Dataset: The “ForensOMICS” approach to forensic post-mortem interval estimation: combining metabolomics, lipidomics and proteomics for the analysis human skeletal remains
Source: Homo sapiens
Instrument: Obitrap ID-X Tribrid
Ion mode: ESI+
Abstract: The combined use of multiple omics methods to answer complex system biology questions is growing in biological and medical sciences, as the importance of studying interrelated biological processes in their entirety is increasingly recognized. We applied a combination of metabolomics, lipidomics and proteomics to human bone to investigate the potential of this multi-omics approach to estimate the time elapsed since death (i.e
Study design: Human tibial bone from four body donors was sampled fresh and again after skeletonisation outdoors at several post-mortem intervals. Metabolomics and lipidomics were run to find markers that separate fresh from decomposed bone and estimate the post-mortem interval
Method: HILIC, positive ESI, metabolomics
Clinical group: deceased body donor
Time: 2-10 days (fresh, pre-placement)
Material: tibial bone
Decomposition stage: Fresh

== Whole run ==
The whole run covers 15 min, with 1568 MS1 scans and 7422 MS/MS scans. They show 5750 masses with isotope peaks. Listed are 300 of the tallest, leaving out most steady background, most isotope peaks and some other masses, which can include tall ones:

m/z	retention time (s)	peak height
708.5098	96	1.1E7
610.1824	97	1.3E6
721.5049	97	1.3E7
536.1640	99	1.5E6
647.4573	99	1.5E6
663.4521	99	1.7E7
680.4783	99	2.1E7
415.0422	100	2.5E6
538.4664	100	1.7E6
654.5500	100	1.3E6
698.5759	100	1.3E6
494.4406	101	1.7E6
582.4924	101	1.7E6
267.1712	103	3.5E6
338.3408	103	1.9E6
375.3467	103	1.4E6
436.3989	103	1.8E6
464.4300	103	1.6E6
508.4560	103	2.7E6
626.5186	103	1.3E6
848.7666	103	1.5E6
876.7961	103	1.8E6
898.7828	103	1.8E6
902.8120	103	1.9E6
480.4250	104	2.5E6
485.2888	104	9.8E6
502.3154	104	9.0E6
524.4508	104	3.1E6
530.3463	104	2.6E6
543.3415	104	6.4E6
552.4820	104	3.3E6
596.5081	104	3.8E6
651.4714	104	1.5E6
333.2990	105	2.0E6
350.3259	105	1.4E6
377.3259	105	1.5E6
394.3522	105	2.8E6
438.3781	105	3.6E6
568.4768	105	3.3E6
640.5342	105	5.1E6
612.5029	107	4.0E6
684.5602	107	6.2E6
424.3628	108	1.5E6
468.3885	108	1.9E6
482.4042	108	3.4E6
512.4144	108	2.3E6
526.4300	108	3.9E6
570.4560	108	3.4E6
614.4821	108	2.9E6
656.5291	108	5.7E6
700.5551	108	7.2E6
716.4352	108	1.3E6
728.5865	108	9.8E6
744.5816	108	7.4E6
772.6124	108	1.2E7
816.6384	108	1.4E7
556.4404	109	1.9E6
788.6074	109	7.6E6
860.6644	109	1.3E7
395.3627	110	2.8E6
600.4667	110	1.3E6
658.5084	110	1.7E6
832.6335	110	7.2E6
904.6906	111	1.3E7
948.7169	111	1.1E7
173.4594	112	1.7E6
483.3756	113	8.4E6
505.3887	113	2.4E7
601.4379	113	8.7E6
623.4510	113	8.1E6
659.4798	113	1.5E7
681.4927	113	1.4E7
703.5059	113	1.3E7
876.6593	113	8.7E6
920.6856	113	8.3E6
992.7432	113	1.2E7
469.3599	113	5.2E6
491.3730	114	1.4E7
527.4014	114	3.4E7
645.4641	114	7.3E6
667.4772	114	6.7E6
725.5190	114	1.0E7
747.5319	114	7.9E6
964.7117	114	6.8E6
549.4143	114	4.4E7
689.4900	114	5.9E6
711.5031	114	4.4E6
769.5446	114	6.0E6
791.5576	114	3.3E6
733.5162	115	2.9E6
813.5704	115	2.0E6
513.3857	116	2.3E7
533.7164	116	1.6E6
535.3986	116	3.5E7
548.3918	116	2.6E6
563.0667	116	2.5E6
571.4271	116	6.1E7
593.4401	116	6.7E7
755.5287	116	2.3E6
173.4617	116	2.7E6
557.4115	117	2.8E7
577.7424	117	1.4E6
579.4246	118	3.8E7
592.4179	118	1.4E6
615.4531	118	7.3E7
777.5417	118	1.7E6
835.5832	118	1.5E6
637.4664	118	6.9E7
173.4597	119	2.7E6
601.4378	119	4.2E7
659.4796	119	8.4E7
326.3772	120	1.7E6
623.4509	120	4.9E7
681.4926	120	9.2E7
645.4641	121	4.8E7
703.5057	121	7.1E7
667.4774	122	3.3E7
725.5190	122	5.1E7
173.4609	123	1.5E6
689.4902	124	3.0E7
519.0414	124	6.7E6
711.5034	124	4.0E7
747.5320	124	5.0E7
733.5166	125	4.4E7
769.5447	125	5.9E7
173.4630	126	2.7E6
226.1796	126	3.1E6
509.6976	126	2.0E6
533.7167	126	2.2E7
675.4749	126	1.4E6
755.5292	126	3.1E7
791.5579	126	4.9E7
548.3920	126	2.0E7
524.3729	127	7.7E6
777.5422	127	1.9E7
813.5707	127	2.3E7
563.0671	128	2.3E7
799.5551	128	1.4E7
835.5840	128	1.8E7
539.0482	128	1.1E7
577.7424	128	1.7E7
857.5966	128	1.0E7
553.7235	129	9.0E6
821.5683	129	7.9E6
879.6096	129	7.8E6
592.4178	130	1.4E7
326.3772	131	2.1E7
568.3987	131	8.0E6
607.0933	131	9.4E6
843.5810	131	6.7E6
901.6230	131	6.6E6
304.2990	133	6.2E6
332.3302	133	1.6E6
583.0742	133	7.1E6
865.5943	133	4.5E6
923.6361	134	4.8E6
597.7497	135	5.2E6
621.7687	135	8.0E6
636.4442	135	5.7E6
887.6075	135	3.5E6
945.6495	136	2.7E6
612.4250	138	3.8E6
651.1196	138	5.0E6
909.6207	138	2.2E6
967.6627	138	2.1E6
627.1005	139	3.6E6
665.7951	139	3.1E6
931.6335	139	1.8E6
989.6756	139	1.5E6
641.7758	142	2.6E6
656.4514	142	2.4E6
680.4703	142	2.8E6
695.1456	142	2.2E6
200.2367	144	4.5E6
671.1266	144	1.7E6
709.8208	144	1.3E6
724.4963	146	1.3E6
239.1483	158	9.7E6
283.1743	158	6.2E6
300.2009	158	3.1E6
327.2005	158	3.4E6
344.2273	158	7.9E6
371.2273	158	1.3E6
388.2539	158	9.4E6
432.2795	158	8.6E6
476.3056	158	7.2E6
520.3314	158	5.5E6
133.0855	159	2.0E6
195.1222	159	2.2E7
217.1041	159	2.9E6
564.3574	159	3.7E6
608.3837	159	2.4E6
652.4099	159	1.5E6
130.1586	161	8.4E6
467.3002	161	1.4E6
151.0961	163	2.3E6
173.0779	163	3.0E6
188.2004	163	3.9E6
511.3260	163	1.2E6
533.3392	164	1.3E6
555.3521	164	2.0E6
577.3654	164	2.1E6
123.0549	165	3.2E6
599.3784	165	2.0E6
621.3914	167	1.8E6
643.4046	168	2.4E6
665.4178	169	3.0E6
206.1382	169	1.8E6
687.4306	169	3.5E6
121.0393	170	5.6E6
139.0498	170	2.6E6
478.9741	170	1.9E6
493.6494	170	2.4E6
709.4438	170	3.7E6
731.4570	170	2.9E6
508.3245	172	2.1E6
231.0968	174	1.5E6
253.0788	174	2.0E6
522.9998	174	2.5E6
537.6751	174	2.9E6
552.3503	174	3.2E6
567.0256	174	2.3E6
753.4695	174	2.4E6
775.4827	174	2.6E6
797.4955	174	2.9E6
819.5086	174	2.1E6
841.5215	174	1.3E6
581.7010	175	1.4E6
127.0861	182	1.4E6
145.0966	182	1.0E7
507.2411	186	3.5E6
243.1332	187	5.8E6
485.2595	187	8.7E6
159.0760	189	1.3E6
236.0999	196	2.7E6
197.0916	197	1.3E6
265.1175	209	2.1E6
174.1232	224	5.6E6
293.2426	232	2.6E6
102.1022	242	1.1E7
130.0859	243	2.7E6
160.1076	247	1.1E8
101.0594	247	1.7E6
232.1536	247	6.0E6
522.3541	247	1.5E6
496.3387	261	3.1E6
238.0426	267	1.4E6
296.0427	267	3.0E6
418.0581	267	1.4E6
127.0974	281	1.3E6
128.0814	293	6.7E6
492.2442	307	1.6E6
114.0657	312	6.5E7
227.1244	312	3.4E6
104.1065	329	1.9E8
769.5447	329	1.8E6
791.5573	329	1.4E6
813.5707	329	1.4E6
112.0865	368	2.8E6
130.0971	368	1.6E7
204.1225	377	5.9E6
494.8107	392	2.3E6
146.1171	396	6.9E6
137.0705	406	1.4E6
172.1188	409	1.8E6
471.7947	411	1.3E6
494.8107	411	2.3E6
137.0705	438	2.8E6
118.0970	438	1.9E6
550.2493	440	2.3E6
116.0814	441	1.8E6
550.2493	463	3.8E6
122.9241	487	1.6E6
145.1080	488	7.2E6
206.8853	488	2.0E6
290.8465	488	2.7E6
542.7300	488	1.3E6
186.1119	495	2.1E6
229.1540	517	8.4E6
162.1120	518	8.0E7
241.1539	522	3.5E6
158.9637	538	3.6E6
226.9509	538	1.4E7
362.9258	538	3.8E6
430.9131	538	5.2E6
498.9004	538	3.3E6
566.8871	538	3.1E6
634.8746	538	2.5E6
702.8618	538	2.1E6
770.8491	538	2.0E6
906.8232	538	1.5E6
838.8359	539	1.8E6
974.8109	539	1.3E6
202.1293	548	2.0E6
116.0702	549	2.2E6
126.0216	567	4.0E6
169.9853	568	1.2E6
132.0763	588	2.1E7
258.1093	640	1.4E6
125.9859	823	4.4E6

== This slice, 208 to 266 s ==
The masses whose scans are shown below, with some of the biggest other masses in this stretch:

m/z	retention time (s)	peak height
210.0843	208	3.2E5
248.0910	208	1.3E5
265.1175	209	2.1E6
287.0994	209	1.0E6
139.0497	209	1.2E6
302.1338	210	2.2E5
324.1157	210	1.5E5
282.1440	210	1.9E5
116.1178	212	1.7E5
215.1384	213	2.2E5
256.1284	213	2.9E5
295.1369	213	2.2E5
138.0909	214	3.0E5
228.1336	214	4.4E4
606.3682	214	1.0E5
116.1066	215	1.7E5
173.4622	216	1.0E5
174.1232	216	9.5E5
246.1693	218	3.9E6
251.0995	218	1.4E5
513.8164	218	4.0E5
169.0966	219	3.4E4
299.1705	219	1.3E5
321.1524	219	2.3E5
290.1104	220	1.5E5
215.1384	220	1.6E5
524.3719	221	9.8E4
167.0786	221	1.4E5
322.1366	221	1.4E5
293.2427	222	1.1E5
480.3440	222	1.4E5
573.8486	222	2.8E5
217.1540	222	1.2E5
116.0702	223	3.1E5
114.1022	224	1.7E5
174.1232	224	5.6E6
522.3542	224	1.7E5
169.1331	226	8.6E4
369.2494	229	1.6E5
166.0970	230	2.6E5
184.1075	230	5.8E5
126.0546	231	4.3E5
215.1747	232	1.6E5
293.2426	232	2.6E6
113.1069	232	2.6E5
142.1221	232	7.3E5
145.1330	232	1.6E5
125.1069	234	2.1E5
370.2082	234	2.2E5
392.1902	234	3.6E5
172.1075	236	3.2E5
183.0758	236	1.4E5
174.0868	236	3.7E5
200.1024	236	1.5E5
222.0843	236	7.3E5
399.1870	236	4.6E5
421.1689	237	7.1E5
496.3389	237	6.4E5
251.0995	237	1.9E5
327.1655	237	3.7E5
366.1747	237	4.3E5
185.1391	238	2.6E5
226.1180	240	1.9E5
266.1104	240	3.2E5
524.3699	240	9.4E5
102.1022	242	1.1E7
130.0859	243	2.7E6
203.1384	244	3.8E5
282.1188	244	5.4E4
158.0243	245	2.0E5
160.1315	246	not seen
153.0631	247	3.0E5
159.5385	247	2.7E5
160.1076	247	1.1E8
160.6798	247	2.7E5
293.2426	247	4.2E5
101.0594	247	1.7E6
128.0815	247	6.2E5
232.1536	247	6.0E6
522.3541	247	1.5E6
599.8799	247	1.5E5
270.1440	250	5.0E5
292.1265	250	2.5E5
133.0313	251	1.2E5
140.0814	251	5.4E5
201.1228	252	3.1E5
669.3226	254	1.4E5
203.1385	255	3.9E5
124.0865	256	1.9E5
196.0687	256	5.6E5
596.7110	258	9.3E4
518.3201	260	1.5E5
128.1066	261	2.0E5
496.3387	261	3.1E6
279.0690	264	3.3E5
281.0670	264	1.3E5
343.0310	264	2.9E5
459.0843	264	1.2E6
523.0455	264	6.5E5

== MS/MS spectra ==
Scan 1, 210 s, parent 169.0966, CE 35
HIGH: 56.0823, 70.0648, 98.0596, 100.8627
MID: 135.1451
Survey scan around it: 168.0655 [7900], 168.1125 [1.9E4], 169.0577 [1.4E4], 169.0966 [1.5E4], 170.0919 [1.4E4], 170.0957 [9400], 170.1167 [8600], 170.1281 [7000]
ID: C8H13N2O2+; most likely C8H12N2O2 as [M+H]+. No structure assigned. (p = 0.76).
Peaks: 70.0648 = C4H8N+; 98.0596 = C5H8NO+

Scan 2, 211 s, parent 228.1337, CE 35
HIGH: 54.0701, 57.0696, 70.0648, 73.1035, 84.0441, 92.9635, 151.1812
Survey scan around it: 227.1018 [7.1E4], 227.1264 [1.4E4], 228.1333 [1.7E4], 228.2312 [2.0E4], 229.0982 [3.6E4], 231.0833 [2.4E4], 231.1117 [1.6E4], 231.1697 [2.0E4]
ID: Composition C10H18N3O3+; not identified further. A better scan would help confirm this. The spectrum may be mixed.

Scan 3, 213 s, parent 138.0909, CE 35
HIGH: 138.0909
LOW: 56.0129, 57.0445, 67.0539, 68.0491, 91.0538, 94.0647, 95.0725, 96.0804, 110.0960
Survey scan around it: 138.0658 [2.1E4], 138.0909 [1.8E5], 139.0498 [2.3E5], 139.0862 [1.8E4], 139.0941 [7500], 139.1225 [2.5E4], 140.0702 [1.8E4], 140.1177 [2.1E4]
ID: Composition C8H12NO+; not identified further. (p = 0.98).
Possible structures for C8H11NO [M+H]+ (probability): 2-(4-aminophenyl)ethanol, Nc1ccc(CCO)cc1 (0.34); 1,2,3,4,5,6-hexahydro-7H-cyclopenta[b]pyridin-7-one, O=C1CCC2=C1NCCC2 (0.05); other (0.61)
Peaks: 56.0129 = C2H2NO+; 67.0539 = C5H7+; 68.0491 = C4H6N+; 91.0538 = C7H7+; 94.0647 = C6H8N+; 96.0804 = C6H10N+; 110.0960 = C7H12N+; 138.0909 = precursor

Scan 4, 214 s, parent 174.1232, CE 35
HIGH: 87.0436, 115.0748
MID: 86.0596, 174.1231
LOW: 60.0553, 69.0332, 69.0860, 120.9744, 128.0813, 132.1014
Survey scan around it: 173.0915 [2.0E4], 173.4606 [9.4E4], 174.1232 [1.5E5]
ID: C7H16N3O2+; most likely C7H15N3O2 as [M+H]+. No structure assigned. (p = 0.98).
Possible structures for C7H15N3O2 [M+H]+ (probability): ethyl 4-(diaminomethylideneamino)butanoate, CCOC(=O)CCCNC(=N)N (in silico) (0.17); other (0.83)
Peaks: 69.0332 = C4H5O+; 86.0596 = C4H8NO+; 87.0436 = C4H7O2+; 115.0748 = C6H11O2+; 128.0813 = C5H10N3O+; 174.1231 = precursor

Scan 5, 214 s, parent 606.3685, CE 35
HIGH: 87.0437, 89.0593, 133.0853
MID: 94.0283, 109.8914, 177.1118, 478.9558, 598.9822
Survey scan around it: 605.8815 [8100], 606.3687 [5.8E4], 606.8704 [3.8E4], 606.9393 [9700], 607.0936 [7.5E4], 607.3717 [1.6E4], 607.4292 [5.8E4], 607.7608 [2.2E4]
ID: C26H56NO14+; most likely C26H52O14 as [M+NH4]+. No structure assigned. (p = 0.94).
Possible structures for C26H52O14 [M+NH4]+ (probability): COC(=O)CCOCCOCCOCCOCCOCCOCCOCCOCCOCCOCCOCCO (0.27); OCCOCCOCCOCCOCCOCCOC=COCCOCCOCCOCCOCCOCCO (in silico) (0.04); CC(=O)OCCOCCOCCOCCOCCOCCOCCOCCOCCOCCOCCOCCO (in silico) (0.03); other (0.66)
Peaks: 87.0437 = C4H7O2+; 89.0593 = C4H9O2+; 133.0853 = C6H13O3+; 177.1118 = C8H17O4+

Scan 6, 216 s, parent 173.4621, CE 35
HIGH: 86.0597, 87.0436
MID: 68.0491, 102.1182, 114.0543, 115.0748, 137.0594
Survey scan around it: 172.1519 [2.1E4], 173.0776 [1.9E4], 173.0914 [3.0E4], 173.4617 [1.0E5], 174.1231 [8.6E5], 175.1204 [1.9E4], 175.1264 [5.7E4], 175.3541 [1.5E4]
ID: No formula scored well. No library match.

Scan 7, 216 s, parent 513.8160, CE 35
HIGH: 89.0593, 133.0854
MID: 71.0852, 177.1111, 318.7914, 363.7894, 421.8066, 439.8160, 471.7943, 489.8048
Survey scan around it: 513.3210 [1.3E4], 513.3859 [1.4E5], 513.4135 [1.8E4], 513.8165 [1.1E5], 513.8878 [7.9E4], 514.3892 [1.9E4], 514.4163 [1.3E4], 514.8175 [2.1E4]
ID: Reads as inorganic or metal-containing ion. (p = 0.80) The spectrum may be mixed.

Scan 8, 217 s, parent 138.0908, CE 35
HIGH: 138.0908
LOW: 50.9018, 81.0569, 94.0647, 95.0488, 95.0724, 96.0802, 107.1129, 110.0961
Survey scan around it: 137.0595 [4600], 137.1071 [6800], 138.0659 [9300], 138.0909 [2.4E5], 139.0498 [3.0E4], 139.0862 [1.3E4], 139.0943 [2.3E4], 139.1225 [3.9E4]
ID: C8H12NO+; most likely C8H11NO as [M+H]+. No structure assigned. (p = 0.92). Class: Pyridines and derivatives.
Peaks: 94.0647 = C6H8N+; 95.0488 = C6H7O+; 96.0802 = C6H10N+; 110.0961 = C7H12N+; 138.0908 = precursor

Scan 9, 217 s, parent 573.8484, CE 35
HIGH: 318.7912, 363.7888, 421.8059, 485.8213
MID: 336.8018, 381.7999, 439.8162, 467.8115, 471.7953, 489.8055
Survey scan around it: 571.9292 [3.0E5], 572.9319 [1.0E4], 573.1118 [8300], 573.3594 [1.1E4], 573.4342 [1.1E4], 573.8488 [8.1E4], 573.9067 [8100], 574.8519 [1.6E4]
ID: Reads as inorganic or metal-containing ion. (p = 0.80)

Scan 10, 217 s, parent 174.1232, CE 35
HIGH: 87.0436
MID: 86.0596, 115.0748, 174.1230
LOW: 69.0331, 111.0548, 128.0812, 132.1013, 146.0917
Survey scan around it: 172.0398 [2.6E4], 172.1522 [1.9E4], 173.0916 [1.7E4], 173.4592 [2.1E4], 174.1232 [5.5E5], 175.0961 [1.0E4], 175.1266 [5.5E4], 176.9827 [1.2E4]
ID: C7H16N3O2+; most likely C7H15N3O2 as [M+H]+. No structure assigned. (p = 0.99).
Possible structures for C7H15N3O2 [M+H]+ (probability): ethyl 4-(diaminomethylideneamino)butanoate, CCOC(=O)CCCNC(=N)N (in silico) (0.17); other (0.83)
Peaks: 69.0331 = C4H5O+; 86.0596 = C4H8NO+; 87.0436 = C4H7O2+; 115.0748 = C6H11O2+; 174.1230 = precursor

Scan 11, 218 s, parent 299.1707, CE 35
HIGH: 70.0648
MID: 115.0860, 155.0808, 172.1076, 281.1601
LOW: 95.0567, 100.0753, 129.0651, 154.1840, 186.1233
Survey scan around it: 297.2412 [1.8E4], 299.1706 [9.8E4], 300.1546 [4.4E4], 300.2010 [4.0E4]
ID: C13H23N4O4+; most likely C13H22N4O4 as [M+H]+. No structure assigned. (p = 0.93).
Possible structures for C13H22N4O4 [M+H]+ (probability): CC(C)C(NC=O)C(=O)NCC(=O)N1CCCC1C(N)=O (in silico) (0.13); other (0.87)
Peaks: 70.0648 = C4H8N+; 100.0753 = C5H10NO+; 115.0860 = C5H11N2O+; 129.0651 = C5H9N2O2+; 155.0808 = C7H11N2O2+; 172.1076 = C7H14N3O2+; 186.1233 = C8H16N3O2+; 281.1601 = C13H21N4O3+

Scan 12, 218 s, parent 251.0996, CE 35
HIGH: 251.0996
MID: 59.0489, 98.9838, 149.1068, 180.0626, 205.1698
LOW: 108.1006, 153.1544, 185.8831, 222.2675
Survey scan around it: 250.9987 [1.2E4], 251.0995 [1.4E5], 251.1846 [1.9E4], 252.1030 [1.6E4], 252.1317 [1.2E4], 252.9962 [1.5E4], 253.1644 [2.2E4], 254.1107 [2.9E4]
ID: Composition C10H16N2NaO4+; not identified further. Another ion of the same compound would help confirm this. (p = 0.98).
Peaks: 59.0489 = C3H7O+; 149.1068 = C9H13N2+; 180.0626 = C7H11NNaO3+; 251.0996 = precursor

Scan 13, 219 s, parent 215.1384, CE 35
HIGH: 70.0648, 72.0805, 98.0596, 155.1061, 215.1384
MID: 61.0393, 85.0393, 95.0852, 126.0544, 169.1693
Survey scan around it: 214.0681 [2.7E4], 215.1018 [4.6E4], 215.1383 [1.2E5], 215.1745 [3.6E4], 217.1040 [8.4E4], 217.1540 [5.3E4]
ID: C10H19N2O3+; most likely C10H18N2O3 as [M+H]+. No structure assigned. (p = 0.96).
Possible structures for C10H18N2O3 [M+H]+ (probability): Dethiobiotin, CC1NC(=O)NC1CCCCCC(=O)O (0.35); COC(=O)CC1NC(=O)NC1CC(C)C (0.05); CCCCCCC(=O)CC(=O)NC(N)=O (in silico) (0.04); other (0.56)
Peaks: 70.0648 = C4H8N+; 72.0805 = C4H10N+; 85.0393 = C3H5N2O+; 95.0852 = C7H11+; 98.0596 = C5H8NO+; 126.0544 = C6H8NO2+; 155.1061 = C9H15O2+; 215.1384 = precursor

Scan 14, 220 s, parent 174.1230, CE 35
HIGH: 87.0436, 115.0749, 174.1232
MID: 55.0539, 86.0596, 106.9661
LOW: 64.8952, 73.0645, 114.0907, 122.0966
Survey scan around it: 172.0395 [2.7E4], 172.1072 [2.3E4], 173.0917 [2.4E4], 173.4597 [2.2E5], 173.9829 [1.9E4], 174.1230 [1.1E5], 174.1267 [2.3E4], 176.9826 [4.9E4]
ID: C7H16N3O2+; most likely C7H15N3O2 as [M+H]+. No structure assigned. (p = 0.95).
Possible structures for C7H15N3O2 [M+H]+ (probability): ethyl 4-(diaminomethylideneamino)butanoate, CCOC(=O)CCCNC(=N)N (in silico) (0.17); other (0.83)
Peaks: 55.0539 = C4H7+; 73.0645 = C4H9O+; 86.0596 = C4H8NO+; 87.0436 = C4H7O2+; 114.0907 = C6H12NO+; 115.0749 = C6H11O2+; 174.1232 = precursor

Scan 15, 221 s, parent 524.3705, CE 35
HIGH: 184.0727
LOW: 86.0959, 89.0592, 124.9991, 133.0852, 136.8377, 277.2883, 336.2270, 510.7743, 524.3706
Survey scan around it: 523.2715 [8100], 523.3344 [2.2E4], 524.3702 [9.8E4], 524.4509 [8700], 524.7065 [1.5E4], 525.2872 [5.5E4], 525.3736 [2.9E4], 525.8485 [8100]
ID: Composition C26H55NO7P+; not identified further. (p = 1.00). Class: Glycerophospholipids.
Peaks: 86.0959 = C5H12N+; 124.9991 = C2H6O4P+; 184.0727 = C5H15NO4P+; 524.3706 = precursor

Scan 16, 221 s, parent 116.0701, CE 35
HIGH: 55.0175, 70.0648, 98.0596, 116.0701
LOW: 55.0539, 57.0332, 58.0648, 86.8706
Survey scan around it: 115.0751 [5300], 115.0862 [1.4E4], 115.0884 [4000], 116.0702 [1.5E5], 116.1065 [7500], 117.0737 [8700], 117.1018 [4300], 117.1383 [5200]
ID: C5H10NO2+; most likely C5H9NO2 as [M+H]+. No structure assigned. (p = 0.93).
Possible structures for C5H9NO2 [M+H]+ (probability): 5-(hydroxymethyl)pyrrolidin-2-one, O=C1CCC(CO)N1 (0.07); 5-iminopentanoic acid, N=CCCCC(=O)O (0.04); other (0.89)
Peaks: 55.0175 = C3H3O+; 55.0539 = C4H7+; 57.0332 = C3H5O+; 58.0648 = C3H8N+; 70.0648 = C4H8N+; 98.0596 = C5H8NO+; 116.0701 = precursor

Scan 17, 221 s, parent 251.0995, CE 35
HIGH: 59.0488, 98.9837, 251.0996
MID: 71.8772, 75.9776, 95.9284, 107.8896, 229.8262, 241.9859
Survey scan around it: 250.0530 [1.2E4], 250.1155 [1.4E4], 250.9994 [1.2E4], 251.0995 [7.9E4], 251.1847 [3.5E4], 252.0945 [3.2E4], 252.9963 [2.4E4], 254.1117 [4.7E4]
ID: Composition C10H16N2NaO4+; not identified further. May be an in-source fragment. (p = 0.95).
Peaks: 59.0488 = C3H7O+; 251.0996 = precursor

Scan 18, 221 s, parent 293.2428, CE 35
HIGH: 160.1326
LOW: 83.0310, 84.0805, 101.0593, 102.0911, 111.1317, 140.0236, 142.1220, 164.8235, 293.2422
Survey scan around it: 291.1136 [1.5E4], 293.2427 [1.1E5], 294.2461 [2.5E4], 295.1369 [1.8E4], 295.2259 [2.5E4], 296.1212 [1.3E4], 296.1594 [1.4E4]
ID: Edetol, CC(O)CN(CCN(CC(C)O)CC(C)O)CC(C)O; C14H32N2O4, [M+H]+. No standard was run. (p = 0.92).
Possible structures for C14H32N2O4 [M+H]+ (probability): Edetol, CC(O)CN(CCN(CC(C)O)CC(C)O)CC(C)O (0.92); other (0.08)
Peaks: 84.0805 = C5H10N+; 101.0593 = C5H9O2+; 142.1220 = C8H16NO+; 160.1326 = C8H18NO2+ (piece *CCN(CC(C)O)CC(C)O); 293.2422 = precursor

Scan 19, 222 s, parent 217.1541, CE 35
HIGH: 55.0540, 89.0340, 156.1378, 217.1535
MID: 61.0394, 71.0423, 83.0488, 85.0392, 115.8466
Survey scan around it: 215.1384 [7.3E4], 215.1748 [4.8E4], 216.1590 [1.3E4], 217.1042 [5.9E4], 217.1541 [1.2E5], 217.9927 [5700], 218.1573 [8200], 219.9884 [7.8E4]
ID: Composition C10H21N2O3+; not identified further. (p = 0.97).
Peaks: 55.0540 = C4H7+; 83.0488 = C5H7O+; 85.0392 = C3H5N2O+; 89.0340 = C2H5N2O2+; 156.1378 = C9H18NO+; 217.1535 = precursor

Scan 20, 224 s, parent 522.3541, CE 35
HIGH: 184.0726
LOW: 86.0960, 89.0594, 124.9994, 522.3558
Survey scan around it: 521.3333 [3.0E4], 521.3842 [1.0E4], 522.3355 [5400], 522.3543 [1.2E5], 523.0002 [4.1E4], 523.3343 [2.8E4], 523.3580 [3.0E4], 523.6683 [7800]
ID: Composition C26H53NO7P+; not identified further. (p = 1.00).
Peaks: 86.0960 = C5H12N+; 184.0726 = C5H15NO4P+; 522.3558 = precursor

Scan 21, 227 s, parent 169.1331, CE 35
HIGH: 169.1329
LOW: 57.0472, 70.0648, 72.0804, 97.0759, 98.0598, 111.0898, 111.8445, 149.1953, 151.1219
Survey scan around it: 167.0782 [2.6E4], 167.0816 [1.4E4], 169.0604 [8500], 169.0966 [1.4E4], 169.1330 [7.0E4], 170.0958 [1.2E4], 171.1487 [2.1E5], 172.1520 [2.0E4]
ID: Composition C9H17N2O+; not identified further. (p = 0.99).
Peaks: 70.0648 = C4H8N+; 72.0804 = C4H10N+; 97.0759 = C5H9N2+; 98.0598 = C5H8NO+; 151.1219 = C9H15N2+; 169.1329 = precursor

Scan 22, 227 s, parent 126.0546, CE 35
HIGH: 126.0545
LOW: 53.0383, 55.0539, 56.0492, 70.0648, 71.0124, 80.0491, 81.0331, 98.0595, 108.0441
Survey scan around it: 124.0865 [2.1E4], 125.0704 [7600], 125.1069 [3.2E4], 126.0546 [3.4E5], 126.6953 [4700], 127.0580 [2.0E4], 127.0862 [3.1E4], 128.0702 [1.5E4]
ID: C6H8NO2+; most likely C6H7NO2 as [M+H]+. No structure assigned. (p = 0.99).
Possible structures for C6H7NO2 [M+H]+ (probability): 2-methyl-4H-1,4-oxazepin-5-one, CC1=CNC(=O)C=CO1 (0.06); Cc1occc(=O)c1N (in silico) (0.04); Cc1c(N)occc1=O (in silico) (0.03); other (0.87)
Peaks: 53.0383 = C4H5+; 55.0539 = C4H7+; 56.0492 = C3H6N+; 70.0648 = C4H8N+; 71.0124 = C3H3O2+; 80.0491 = C5H6N+; 81.0331 = C5H5O+; 98.0595 = C5H8NO+; 108.0441 = C6H6NO+; 126.0545 = precursor

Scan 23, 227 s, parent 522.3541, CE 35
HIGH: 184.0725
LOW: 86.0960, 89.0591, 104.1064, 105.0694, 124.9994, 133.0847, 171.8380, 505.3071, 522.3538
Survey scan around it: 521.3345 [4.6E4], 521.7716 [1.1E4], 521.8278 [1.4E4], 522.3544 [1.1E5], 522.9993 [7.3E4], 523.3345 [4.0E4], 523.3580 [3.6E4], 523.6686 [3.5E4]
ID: Fragments are those of a lysophosphatidylcholine. Mass fits LPC 18:1, C26H52NO7P, as [M+H]+.
Peaks: 86.0960 = C5H12N+; 105.0694 = C8H9+; 184.0725 = C5H15NO4P+; 522.3538 = precursor

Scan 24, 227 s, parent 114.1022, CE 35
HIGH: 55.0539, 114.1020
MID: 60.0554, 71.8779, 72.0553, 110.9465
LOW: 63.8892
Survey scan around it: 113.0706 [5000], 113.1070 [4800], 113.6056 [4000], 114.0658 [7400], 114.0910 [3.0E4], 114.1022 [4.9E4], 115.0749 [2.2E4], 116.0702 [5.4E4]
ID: C5H12N3+; most likely C5H11N3 as [M+H]+. No structure assigned. (p = 0.96).
Possible structures for C5H11N3 [M+H]+ (probability): 2-but-3-enylguanidine, C=CCCN=C(N)N (0.34); 2-(cyclopropylmethyl)guanidine, NC(N)=NCC1CC1 (0.05); other (0.61)
Peaks: 55.0539 = C4H7+; 114.1020 = precursor

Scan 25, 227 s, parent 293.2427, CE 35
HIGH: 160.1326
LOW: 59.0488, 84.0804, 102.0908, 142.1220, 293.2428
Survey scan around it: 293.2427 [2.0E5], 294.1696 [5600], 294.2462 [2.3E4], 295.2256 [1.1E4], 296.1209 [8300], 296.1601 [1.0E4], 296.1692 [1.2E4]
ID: [M+H]+ of Edetol (C14H32N2O4); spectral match. CC(O)CN(CCN(CC(C)O)CC(C)O)CC(C)O.
Peaks: 59.0488 = C3H7O+; 84.0804 = C5H10N+; 102.0908 = C5H12NO+; 142.1220 = C8H16NO+; 160.1326 = C8H18NO2+ (piece *CCN(CC(C)O)CC(C)O); 293.2428 = precursor

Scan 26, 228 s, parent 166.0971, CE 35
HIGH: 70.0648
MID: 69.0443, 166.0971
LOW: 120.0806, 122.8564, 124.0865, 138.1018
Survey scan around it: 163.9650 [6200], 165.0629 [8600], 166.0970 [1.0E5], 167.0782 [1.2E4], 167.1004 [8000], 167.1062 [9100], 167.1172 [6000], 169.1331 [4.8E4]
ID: Composition C8H12N3O+; not identified further. (p = 0.99).
Peaks: 69.0443 = C3H5N2+; 70.0648 = C4H8N+; 124.0865 = C6H10N3+; 138.1018 = C7H12N3+; 166.0971 = precursor

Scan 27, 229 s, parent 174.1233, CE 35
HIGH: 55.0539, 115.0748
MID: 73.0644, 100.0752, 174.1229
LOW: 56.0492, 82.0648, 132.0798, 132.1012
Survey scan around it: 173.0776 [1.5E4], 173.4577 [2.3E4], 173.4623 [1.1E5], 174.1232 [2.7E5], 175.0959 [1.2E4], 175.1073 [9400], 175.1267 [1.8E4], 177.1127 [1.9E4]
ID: C7H16N3O2+; most likely C7H15N3O2 as [M+H]+. No structure assigned. (p = 0.99).
Peaks: 55.0539 = C4H7+; 56.0492 = C3H6N+; 73.0644 = C4H9O+; 82.0648 = C5H8N+; 100.0752 = C5H10NO+; 115.0748 = C6H11O2+; 132.1012 = C6H14NO2+; 174.1229 = precursor

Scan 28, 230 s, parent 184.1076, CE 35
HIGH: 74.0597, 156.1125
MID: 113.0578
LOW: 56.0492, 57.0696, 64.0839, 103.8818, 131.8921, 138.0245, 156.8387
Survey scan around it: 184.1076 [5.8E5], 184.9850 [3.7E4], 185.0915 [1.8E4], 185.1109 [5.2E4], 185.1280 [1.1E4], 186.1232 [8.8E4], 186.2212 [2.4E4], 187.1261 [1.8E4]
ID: Composition C8H14N3O2+; not identified further. (p = 0.97).
Peaks: 56.0492 = C3H6N+; 57.0696 = C4H9+; 74.0597 = C3H8NO+; 156.1125 = C7H14N3O+

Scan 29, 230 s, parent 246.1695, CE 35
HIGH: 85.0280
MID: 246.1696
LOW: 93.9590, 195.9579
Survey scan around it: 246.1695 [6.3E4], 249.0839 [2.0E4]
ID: Composition C12H24NO4+; not identified further. (p = 0.90).
Peaks: 85.0280 = C4H5O2+; 246.1696 = precursor

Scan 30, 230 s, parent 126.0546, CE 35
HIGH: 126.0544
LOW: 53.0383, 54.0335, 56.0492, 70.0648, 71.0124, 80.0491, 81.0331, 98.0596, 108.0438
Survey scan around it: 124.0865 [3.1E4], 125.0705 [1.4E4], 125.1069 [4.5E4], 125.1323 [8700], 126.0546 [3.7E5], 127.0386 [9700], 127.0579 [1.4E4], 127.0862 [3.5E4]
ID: C6H8NO2+; most likely C6H7NO2 as [M+H]+. No structure assigned. (p = 0.98).
Possible structures for C6H7NO2 [M+H]+ (probability): 2-methyl-4H-1,4-oxazepin-5-one, CC1=CNC(=O)C=CO1 (0.06); Cc1occc(=O)c1N (in silico) (0.04); Cc1c(N)occc1=O (in silico) (0.03); other (0.87)
Peaks: 53.0383 = C4H5+; 54.0335 = C3H4N+; 56.0492 = C3H6N+; 70.0648 = C4H8N+; 71.0124 = C3H3O2+; 80.0491 = C5H6N+; 81.0331 = C5H5O+; 98.0596 = C5H8NO+; 108.0438 = C6H6NO+; 126.0544 = precursor

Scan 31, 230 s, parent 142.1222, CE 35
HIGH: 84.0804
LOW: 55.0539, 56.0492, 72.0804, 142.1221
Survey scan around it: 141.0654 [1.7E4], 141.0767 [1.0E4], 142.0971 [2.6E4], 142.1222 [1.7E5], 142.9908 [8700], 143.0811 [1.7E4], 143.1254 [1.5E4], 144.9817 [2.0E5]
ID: Elutes with scan 25, which has this ion among its fragments, so it may be a piece broken off in the ion source. Without that clue: Composition C8H16NO+; not identified further. May be an in-source fragment. (p = 1.00).
Peaks: 56.0492 = C3H6N+; 72.0804 = C4H10N+; 84.0804 = C5H10N+; 142.1221 = precursor

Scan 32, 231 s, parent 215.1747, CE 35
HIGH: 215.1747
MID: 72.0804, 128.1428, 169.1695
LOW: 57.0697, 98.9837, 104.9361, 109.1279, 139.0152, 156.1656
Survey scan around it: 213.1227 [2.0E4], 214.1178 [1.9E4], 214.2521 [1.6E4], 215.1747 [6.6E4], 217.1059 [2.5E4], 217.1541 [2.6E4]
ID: C11H23N2O2+; most likely C11H22N2O2 as [M+H]+. No structure assigned. (p = 0.91).
Possible structures for C11H22N2O2 [M+H]+ (probability): CCCCN(CCCC)N=C(C)C(=O)O (in silico) (0.18); 2-[(dibutylamino)methylideneamino]acetic acid, CCCCN(C=NCC(=O)O)CCCC (0.05); 2-(octylhydrazinylidene)propanoic acid, CCCCCCCCNN=C(C)C(=O)O (0.05); 2-(2-ethylhexylhydrazinylidene)propanoic acid, CCCCC(CC)CNN=C(C)C(=O)O (0.04); other (0.68)
Peaks: 57.0697 = C4H9+; 72.0804 = C4H10N+; 128.1428 = C8H18N+; 169.1695 = C10H21N2+; 215.1747 = precursor

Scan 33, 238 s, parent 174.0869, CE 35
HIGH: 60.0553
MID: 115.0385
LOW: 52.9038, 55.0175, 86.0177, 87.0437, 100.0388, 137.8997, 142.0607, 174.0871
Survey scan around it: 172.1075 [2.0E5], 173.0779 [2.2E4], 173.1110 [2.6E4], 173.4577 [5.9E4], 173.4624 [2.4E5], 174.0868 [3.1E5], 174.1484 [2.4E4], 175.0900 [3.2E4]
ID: C6H12N3O3+; most likely C6H11N3O3 as [M+H]+. No structure assigned. (p = 0.99).
Peaks: 55.0175 = C3H3O+; 87.0437 = C4H7O2+; 100.0388 = C4H6NO2+; 115.0385 = C5H7O3+; 142.0607 = C5H8N3O2+; 174.0871 = precursor

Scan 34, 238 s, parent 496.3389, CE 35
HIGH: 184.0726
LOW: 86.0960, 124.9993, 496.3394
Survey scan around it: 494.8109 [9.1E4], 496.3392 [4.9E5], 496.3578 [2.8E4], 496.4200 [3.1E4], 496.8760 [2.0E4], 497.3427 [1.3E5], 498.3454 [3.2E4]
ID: Composition C24H51NO7P+; not identified further. (p = 1.00).
Peaks: 86.0960 = C5H12N+; 124.9993 = C2H6O4P+; 184.0726 = C5H15NO4P+; 496.3394 = precursor

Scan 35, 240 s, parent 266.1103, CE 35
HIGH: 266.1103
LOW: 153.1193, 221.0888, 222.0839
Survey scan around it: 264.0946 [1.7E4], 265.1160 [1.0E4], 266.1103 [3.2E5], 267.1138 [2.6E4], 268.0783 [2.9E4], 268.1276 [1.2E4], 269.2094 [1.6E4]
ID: Composition C10H17N3NaO4+; not identified further. Another ion of the same compound would help confirm this. (p = 0.93).
Peaks: 221.0888 = C9H14N2NaO3+; 222.0839 = C8H13N3NaO3+; 266.1103 = precursor

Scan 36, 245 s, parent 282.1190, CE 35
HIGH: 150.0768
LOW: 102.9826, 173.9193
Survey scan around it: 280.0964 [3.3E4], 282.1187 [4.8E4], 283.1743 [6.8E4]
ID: Composition C11H16N5O4+; not identified further. (p = 0.92).
Peaks: 150.0768 = C6H8N5+

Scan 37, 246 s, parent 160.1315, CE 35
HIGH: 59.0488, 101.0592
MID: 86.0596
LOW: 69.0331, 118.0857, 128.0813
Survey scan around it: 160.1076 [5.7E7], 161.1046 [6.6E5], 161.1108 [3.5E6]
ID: No formula scored well. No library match. The spectrum may be mixed.

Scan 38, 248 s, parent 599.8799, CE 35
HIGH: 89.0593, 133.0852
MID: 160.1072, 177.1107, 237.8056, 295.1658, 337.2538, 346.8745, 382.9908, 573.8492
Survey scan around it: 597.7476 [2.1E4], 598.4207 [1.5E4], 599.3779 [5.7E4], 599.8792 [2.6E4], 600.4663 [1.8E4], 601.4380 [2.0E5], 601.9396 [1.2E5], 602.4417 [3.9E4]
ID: No formula scored well. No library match. The spectrum may be mixed.

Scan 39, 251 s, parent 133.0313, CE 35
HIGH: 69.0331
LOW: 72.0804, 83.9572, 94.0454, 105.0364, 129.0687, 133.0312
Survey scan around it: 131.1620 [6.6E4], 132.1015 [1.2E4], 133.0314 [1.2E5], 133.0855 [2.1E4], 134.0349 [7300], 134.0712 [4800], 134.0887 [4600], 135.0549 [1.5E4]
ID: Composition C5H9O2S+; not identified further. (p = 0.97).
Peaks: 69.0331 = C4H5O+; 105.0364 = C4H9OS+; 133.0312 = precursor

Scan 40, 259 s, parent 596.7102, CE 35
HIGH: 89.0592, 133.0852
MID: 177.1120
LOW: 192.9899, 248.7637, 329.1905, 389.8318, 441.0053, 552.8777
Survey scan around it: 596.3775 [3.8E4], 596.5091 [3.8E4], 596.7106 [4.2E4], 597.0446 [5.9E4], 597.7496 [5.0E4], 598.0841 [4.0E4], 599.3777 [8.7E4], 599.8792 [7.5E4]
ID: No formula scored well. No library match. The spectrum may be mixed.

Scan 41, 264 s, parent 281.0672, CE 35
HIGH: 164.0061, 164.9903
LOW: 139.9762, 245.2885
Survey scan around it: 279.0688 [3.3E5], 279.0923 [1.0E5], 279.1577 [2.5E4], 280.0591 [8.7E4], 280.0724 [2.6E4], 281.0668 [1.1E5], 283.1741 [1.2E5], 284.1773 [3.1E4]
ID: Tentative composition C9H14N4NaO3S+. (p = 0.51).
Possible structures for C9H14N4O3S [M+Na]+ (probability): sulnidazole, CCc1ncc([N+](=O)[O-])n1CCNC(=S)OC (0.27); other (0.73)
Peaks: 139.9762 = C3H3NNaO2S+; 164.0061 = C4H3N3NaO3+

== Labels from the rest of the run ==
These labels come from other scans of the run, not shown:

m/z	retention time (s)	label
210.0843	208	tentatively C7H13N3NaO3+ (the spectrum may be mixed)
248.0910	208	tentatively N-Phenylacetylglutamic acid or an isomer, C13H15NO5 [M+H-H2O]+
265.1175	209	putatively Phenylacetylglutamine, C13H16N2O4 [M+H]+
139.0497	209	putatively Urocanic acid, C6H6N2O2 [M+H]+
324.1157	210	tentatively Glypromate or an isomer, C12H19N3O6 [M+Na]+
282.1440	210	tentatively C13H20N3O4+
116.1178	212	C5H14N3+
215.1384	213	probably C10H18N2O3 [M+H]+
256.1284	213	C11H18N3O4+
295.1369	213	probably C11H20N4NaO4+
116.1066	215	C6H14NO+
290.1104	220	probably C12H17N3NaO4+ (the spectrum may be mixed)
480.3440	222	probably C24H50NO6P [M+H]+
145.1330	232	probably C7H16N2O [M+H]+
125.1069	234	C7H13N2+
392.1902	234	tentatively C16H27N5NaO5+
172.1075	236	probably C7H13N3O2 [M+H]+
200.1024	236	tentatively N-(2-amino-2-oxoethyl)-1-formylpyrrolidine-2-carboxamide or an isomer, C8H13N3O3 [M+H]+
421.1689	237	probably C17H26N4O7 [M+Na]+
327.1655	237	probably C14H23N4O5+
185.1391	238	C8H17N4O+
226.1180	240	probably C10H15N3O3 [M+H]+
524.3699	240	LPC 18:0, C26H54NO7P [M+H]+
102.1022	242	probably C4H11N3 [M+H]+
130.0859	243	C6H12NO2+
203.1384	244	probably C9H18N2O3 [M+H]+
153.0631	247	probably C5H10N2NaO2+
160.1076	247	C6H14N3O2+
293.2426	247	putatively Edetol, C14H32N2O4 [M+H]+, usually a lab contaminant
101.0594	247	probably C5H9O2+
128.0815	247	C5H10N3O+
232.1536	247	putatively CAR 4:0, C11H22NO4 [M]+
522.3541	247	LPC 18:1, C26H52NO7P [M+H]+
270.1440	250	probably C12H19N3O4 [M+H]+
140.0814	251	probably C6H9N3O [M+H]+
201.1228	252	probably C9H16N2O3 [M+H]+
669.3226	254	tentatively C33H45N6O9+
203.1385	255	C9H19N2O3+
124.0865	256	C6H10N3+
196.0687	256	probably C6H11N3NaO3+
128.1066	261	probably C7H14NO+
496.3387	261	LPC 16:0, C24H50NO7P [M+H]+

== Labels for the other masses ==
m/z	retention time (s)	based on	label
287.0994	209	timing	probably [M+Na]+ of the molecule that gives 265.1175 (putatively Phenylacetylglutamine)
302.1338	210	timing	probably [M+H]+ of the molecule that gives 324.1157 (tentatively Glypromate or an isomer)
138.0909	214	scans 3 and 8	probably C8H11NO [M+H]+
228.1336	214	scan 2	probably C10H18N3O3+ (the spectrum may be mixed)
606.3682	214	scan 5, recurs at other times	probably C26H52O14 [M+NH4]+ (perhaps background, or a peak's tail)
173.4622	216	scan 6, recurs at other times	unassigned (perhaps background, or a peak's tail)
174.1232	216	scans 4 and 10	probably C7H15N3O2 [M+H]+
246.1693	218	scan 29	C12H24NO4+
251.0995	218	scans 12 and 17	probably C10H16N2NaO4+
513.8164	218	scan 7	probably an inorganic or metal-containing ion
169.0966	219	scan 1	probably C8H12N2O2 [M+H]+
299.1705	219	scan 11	probably C13H22N4O4 [M+H]+
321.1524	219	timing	probably [M+Na]+ of the molecule that gives 299.1705 (C13H22N4O4)
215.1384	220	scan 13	probably C10H18N2O3 [M+H]+
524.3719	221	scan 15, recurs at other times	C26H55NO7P+ (perhaps background, or a peak's tail)
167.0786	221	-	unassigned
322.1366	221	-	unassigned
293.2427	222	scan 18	Edetol, C14H32N2O4 [M+H]+, usually a lab contaminant
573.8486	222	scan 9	probably an inorganic or metal-containing ion
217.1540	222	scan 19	C10H21N2O3+
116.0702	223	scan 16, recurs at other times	probably C5H9NO2 [M+H]+ (perhaps background, or a peak's tail)
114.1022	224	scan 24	probably C5H11N3 [M+H]+
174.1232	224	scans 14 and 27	probably C7H15N3O2 [M+H]+
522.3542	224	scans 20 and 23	LPC 18:1, C26H52NO7P [M+H]+
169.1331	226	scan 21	C9H17N2O+
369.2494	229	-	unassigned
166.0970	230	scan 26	C8H12N3O+
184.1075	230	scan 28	C8H14N3O2+
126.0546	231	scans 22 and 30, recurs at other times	probably C6H7NO2 [M+H]+ (perhaps background, or a peak's tail)
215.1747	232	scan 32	probably C11H22N2O2 [M+H]+
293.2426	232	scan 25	putatively Edetol, C14H32N2O4 [M+H]+, usually a lab contaminant
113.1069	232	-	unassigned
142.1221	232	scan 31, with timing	C8H16NO+, probably an in-source fragment of the molecule that gives 293.2426 (putatively Edetol), usually a lab contaminant
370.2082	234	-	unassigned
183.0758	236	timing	probably [M+H-NH3]+ of the molecule that gives 200.1024 (C8H13N3O3)
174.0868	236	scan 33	probably C6H11N3O3 [M+H]+
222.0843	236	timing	probably [M+Na]+ of the molecule that gives 200.1024 (C8H13N3O3)
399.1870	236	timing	probably [M+H]+ of the molecule that gives 421.1689 (C17H26N4O7)
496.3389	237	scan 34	C24H51NO7P+
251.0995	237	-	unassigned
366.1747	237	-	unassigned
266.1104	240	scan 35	probably C10H17N3NaO4+
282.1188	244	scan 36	C11H16N5O4+
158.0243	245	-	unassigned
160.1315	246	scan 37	unassigned
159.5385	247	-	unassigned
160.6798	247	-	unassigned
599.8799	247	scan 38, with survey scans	probably an isotope peak of 599.3785
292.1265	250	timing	probably [M+Na]+ of the molecule that gives 270.1440 (C12H19N3O4)
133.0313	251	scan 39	C5H9O2S+
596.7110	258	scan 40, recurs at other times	unassigned (perhaps background, or a peak's tail)
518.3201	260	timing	probably [M+Na]+ of the molecule that gives 496.3387 (LPC 16:0)
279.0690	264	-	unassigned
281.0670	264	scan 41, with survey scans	probably an isotope peak of 279.0690, and not the ion that its scan alone suggests
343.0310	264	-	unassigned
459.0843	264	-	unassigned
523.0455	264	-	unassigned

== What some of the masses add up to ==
- At 209 s, 2 masses probably come from one molecule, putatively Phenylacetylglutamine (C13H16N2O4): 265.1175 [M+H]+ and 287.0994 [M+Na]+.
- At 210 s, 2 masses probably come from one molecule, tentatively Glypromate or an isomer (C12H19N3O6): 324.1157 [M+Na]+ and 302.1338 [M+H]+.
- At 219 s, 2 masses probably come from one molecule, C13H22N4O4: 299.1705 [M+H]+ and 321.1524 [M+Na]+.
- At 232 s, 2 masses probably come from one molecule, putatively Edetol (C14H32N2O4), usually a lab contaminant: 293.2426 [M+H]+ and 142.1221 fragment.
- At 236 s, 3 masses probably come from one molecule, tentatively N-(2-amino-2-oxoethyl)-1-formylpyrrolidine-2-carboxamide or an isomer (C8H13N3O3): 200.1024 [M+H]+, 222.0843 [M+Na]+ and 183.0758 [M+H-NH3]+.
- At 237 s, 2 masses probably come from one molecule, C17H26N4O7: 421.1689 [M+Na]+ and 399.1870 [M+H]+.
- At 250 s, 2 masses probably come from one molecule, C12H19N3O4: 270.1440 [M+H]+ and 292.1265 [M+Na]+.
- At 261 s, 2 masses probably come from one molecule, LPC 16:0 (C24H50NO7P): 496.3387 [M+H]+ and 518.3201 [M+Na]+.